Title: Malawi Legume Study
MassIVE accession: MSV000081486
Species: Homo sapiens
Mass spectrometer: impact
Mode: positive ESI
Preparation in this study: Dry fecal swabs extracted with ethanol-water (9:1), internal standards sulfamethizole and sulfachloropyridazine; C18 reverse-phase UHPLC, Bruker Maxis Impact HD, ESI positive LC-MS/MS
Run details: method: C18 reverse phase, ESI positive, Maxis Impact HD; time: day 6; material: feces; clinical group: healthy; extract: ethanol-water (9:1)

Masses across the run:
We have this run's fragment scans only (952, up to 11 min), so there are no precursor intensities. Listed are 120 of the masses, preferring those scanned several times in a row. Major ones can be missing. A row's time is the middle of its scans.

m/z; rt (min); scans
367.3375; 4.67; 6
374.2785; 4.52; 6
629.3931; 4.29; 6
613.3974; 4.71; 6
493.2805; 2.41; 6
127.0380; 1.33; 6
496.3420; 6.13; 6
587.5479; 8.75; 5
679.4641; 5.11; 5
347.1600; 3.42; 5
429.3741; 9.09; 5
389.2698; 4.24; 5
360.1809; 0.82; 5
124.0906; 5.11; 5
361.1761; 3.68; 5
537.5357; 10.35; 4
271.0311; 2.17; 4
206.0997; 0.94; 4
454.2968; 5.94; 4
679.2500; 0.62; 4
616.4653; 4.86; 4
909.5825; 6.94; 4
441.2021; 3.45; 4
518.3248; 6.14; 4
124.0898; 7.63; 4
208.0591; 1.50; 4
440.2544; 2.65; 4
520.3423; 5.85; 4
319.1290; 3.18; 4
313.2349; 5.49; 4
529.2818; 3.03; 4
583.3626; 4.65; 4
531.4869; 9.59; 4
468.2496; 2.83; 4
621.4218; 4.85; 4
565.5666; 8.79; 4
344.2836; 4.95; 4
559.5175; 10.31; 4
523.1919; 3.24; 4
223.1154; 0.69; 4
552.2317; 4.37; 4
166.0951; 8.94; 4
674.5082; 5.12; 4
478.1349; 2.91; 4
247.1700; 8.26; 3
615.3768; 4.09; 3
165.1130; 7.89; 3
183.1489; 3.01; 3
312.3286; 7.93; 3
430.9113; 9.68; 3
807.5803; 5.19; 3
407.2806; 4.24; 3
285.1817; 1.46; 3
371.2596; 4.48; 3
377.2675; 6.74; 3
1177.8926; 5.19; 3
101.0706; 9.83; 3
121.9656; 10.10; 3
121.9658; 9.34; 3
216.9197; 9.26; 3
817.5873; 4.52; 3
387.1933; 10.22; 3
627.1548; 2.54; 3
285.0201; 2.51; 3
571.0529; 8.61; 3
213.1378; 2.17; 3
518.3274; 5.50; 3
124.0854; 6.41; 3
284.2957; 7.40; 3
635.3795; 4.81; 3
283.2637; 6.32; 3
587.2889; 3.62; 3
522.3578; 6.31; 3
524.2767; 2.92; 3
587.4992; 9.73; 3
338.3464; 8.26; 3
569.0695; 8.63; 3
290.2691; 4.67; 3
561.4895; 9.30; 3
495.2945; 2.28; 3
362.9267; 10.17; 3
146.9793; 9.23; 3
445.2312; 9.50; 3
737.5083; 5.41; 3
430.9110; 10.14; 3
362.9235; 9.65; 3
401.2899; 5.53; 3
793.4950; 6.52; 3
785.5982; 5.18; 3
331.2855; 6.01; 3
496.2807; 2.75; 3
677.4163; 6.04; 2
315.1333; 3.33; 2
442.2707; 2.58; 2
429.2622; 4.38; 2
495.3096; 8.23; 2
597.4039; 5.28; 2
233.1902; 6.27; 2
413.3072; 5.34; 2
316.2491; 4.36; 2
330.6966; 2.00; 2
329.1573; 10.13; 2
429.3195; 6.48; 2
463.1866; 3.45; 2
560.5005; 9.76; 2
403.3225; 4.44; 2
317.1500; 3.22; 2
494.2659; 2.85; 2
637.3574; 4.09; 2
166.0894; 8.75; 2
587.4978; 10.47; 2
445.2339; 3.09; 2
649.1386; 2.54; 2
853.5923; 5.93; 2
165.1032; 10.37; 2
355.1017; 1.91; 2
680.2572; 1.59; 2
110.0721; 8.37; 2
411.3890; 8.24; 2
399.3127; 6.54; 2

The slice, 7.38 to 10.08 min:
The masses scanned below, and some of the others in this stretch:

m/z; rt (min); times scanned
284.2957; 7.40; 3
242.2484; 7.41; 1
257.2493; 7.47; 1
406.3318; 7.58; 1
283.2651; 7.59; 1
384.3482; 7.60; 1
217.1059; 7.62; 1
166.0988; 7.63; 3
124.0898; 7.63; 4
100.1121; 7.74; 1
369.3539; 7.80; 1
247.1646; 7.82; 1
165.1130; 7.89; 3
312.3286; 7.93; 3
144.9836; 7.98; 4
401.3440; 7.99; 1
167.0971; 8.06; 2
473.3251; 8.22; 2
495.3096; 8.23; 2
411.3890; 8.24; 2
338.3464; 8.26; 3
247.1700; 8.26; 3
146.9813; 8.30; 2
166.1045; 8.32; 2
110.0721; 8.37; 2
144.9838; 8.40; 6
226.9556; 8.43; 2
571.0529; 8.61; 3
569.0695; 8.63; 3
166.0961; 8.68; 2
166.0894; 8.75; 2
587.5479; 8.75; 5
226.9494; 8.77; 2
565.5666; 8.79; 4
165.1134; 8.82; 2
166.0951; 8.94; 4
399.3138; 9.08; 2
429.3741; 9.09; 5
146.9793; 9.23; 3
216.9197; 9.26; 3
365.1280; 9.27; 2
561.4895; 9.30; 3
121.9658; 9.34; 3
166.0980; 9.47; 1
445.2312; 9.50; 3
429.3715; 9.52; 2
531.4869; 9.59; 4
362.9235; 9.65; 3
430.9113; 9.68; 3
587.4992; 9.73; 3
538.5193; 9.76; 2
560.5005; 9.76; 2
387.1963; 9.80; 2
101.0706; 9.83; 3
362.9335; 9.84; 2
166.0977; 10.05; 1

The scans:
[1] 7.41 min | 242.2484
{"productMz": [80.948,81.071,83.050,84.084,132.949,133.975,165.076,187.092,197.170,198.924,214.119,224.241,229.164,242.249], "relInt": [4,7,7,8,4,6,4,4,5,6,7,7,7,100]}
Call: Ion formula probably C15H32NO+. This scan alone may not settle the call.

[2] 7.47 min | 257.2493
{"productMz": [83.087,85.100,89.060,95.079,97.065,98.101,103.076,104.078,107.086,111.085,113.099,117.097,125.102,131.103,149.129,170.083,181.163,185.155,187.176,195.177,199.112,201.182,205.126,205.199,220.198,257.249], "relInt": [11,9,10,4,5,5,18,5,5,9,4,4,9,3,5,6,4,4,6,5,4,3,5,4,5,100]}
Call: Ion formula probably C16H33O2+.

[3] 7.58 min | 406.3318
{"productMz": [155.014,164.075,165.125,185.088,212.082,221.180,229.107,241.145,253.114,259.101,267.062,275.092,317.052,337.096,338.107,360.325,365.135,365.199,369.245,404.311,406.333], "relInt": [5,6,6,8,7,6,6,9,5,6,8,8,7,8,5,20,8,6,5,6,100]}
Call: Ion formula C23H45NNaO3+; adduct and structure open. Another ion of the same compound would help confirm this.

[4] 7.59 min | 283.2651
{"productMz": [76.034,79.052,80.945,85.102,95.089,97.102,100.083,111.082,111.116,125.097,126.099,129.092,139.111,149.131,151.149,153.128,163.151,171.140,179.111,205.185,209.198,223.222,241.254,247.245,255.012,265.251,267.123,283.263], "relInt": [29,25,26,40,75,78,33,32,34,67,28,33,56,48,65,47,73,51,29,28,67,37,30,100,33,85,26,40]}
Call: Ion formula probably C18H35O2+. Some main peaks are unassigned, so the spectrum may be mixed.

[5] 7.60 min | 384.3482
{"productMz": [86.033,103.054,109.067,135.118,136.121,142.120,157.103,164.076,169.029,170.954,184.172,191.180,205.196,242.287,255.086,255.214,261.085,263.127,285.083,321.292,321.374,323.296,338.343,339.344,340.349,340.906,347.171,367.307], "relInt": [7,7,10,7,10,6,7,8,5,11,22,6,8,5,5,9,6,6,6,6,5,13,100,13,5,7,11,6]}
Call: Ion formula C23H46NO3+; adduct and structure open.
Assigned peaks: m/z 103.054 C8H7+; m/z 135.118 C10H15+; m/z 191.180 C14H23+; m/z 205.196 C15H25+; m/z 323.296 C21H39O2+ (loss of C2H7NO); m/z 338.343 C22H44NO+ (loss of CH2O2)

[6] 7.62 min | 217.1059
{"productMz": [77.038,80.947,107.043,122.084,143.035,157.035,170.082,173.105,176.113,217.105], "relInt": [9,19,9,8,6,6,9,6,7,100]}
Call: Likely inorganic or metal-containing ion. This scan alone may not settle the call.

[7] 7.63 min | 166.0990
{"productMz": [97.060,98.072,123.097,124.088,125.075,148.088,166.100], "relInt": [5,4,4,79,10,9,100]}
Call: Neutral losses: H2O to 148.088, C2H2O to 124.088. Ranked ion formulas (unconfirmed): C6H17NO2P+ 0.11.

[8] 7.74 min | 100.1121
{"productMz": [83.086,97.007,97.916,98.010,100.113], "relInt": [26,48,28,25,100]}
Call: Ion formula C6H14N+; adduct and structure open.

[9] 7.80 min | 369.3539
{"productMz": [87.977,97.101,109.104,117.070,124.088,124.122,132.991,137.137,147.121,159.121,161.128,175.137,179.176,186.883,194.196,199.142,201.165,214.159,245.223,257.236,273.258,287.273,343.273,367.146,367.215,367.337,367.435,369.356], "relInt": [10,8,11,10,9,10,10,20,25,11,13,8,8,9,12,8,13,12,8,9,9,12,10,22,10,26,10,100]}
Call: Fragments with one fitting formula: 117.070 C9H9+, 97.101 C7H13+.

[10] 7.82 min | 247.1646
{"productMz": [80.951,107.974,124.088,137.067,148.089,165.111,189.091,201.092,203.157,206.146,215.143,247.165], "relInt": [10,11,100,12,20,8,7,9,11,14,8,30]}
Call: Ion formula C12H19N6+; adduct and structure open. This scan alone may not settle the call.
Assigned peaks: m/z 124.088 C6H10N3+; m/z 247.165 C12H19N6+ (precursor)

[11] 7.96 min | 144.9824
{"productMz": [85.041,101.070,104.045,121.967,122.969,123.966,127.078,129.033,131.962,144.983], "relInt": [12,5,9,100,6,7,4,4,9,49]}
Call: Likely inorganic or metal-containing ion.

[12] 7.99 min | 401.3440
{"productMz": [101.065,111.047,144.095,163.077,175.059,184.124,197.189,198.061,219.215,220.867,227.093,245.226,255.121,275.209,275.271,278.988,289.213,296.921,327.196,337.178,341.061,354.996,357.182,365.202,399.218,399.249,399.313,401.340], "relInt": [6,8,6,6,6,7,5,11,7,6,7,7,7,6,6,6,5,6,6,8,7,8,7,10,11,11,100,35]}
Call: Ion formula probably C27H45O2+. This scan alone may not settle the call. Some main peaks are unassigned, so the spectrum may be mixed.

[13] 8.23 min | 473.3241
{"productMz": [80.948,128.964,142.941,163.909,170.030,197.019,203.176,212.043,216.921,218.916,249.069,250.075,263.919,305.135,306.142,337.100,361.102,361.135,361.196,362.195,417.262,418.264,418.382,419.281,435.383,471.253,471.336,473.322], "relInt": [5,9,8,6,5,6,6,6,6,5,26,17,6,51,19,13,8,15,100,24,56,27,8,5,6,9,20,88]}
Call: Ion formula probably C29H45O5+. This scan alone may not settle the call. Some main peaks are unassigned, so the spectrum may be mixed.

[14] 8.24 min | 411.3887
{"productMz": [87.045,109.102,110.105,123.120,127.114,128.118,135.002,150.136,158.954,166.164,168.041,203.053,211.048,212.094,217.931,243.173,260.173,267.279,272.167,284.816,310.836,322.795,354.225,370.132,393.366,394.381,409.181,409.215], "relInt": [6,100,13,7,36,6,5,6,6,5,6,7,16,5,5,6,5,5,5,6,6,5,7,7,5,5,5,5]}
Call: Fragments with one fitting formula: 109.102 C8H13+, 87.045 C4H7O2+.

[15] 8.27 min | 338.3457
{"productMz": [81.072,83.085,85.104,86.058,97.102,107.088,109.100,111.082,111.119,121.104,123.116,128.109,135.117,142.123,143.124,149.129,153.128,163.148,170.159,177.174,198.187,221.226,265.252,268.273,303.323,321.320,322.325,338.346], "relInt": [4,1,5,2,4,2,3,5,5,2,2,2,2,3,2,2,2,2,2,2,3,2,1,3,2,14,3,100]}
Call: Neutral losses: NH3 to 321.320. Fragments with one fitting formula: 135.117 C10H15+, 111.082 C7H11O+, 97.102 C7H13+, 83.085 C6H11+.

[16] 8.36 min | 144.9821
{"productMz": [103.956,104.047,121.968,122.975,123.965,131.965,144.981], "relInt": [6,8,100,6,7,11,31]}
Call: Likely inorganic or metal-containing ion.

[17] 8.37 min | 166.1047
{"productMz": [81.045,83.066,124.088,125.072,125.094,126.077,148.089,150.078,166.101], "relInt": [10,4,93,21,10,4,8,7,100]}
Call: Unassigned.

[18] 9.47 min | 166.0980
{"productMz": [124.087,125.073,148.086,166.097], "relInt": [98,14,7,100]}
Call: Ion C8H12N3O+, likely [M+H]+ of C8H11N3O; structure open.
Possible structures for C8H11N3O [M+H]+ (probability): N-(4,6-dimethylpyrimidin-2-yl)acetamide, CC(=O)Nc1nc(C)cc(C)n1, p=0.05; N-(2,5-dimethylpyrimidin-4-yl)acetamide, CC(=O)Nc1nc(C)ncc1C (in silico), p=0.05; none of these, p=0.90
Assigned peaks: m/z 124.087 C6H10N3+ (loss of C2H2O); m/z 148.086 C8H10N3+ (loss of H2O); m/z 166.097 C8H12N3O+ (precursor)

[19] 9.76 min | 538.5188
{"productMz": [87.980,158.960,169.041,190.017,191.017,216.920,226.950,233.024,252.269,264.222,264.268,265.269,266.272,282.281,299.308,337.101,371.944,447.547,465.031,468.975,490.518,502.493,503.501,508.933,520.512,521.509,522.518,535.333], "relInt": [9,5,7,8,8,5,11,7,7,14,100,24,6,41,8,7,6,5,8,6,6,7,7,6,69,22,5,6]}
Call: The fragments point to ceramide: Cer 18:1;O2/16:0, C34H67NO3, [M+H]+.
Assigned peaks: m/z 252.269 C17H34N+; m/z 264.268 C18H34N+; m/z 282.281 C18H36NO+; m/z 520.512 C34H66NO2+ (loss of H2O)

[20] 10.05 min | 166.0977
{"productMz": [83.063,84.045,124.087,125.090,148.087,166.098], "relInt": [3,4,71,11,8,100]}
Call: Ion C8H12N3O+, likely [M+H]+ of C8H11N3O; structure open. Class: Organonitrogen compounds.
Possible structures for C8H11N3O [M+H]+ (probability): N-(4,6-dimethylpyrimidin-2-yl)acetamide, CC(=O)Nc1nc(C)cc(C)n1, p=0.05; N-(2,5-dimethylpyrimidin-4-yl)acetamide, CC(=O)Nc1nc(C)ncc1C (in silico), p=0.05; none of these, p=0.90
Assigned peaks: m/z 84.045 C4H6NO+ (loss of C4H6N2); m/z 124.087 C6H10N3+ (loss of C2H2O); m/z 148.087 C8H10N3+ (loss of H2O); m/z 166.098 C8H12N3O+ (precursor)

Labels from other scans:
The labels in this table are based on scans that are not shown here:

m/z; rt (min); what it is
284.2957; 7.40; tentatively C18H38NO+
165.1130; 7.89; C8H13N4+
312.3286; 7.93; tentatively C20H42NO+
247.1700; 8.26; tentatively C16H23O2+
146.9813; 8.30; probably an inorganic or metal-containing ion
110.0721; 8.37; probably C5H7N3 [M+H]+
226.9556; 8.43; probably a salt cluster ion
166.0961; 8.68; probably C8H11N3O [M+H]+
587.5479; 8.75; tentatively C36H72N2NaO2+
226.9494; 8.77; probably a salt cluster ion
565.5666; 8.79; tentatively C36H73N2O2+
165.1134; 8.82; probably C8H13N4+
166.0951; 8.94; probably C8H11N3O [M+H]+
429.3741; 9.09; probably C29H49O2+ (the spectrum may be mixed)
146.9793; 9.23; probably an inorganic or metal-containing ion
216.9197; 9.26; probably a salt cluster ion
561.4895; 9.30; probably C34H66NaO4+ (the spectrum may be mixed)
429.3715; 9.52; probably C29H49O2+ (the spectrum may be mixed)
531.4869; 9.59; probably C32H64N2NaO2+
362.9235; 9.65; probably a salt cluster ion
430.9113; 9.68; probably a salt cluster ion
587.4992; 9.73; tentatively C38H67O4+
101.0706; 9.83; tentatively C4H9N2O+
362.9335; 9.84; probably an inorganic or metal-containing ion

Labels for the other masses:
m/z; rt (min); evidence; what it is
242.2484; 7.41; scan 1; tentatively C15H32NO+
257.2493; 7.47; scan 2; tentatively C16H33O2+
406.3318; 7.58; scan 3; probably C23H45NNaO3+
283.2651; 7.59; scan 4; tentatively C18H35O2+ (the spectrum may be mixed)
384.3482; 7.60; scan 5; C23H46NO3+
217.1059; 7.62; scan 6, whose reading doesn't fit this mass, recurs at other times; no label (perhaps background, or a peak's tail)
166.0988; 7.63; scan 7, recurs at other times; no label (perhaps background, or a peak's tail)
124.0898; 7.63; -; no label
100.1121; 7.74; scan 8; probably C6H14N+
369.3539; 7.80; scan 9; no label
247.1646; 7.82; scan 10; probably C12H19N6+
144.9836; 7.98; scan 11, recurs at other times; probably an inorganic or metal-containing ion (perhaps background, or a peak's tail)
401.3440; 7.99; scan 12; tentatively C27H45O2+ (the spectrum may be mixed)
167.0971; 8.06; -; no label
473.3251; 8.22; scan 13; tentatively C29H45O5+ (the spectrum may be mixed)
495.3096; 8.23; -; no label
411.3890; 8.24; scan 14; no label
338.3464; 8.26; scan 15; no label
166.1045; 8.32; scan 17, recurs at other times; no label (perhaps background, or a peak's tail)
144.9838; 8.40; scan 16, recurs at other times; probably an inorganic or metal-containing ion (perhaps background, or a peak's tail)
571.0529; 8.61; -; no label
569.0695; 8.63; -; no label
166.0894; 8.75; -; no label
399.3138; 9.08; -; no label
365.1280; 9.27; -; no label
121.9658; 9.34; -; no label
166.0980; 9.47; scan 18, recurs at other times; probably C8H11N3O [M+H]+ (perhaps background, or a peak's tail)
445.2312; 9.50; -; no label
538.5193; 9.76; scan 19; Cer 18:1;O2/16:0, C34H67NO3 [M+H]+
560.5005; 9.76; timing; probably [M+Na]+ of the molecule that gives 538.5193 (Cer 18:1;O2/16:0)
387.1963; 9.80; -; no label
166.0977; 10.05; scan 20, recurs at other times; probably C8H11N3O [M+H]+ (perhaps background, or a peak's tail)

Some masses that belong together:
- At 9.76 min, 2 masses probably come from one molecule, Cer 18:1;O2/16:0 (C34H67NO3): 538.5193 [M+H]+ and 560.5005 [M+Na]+.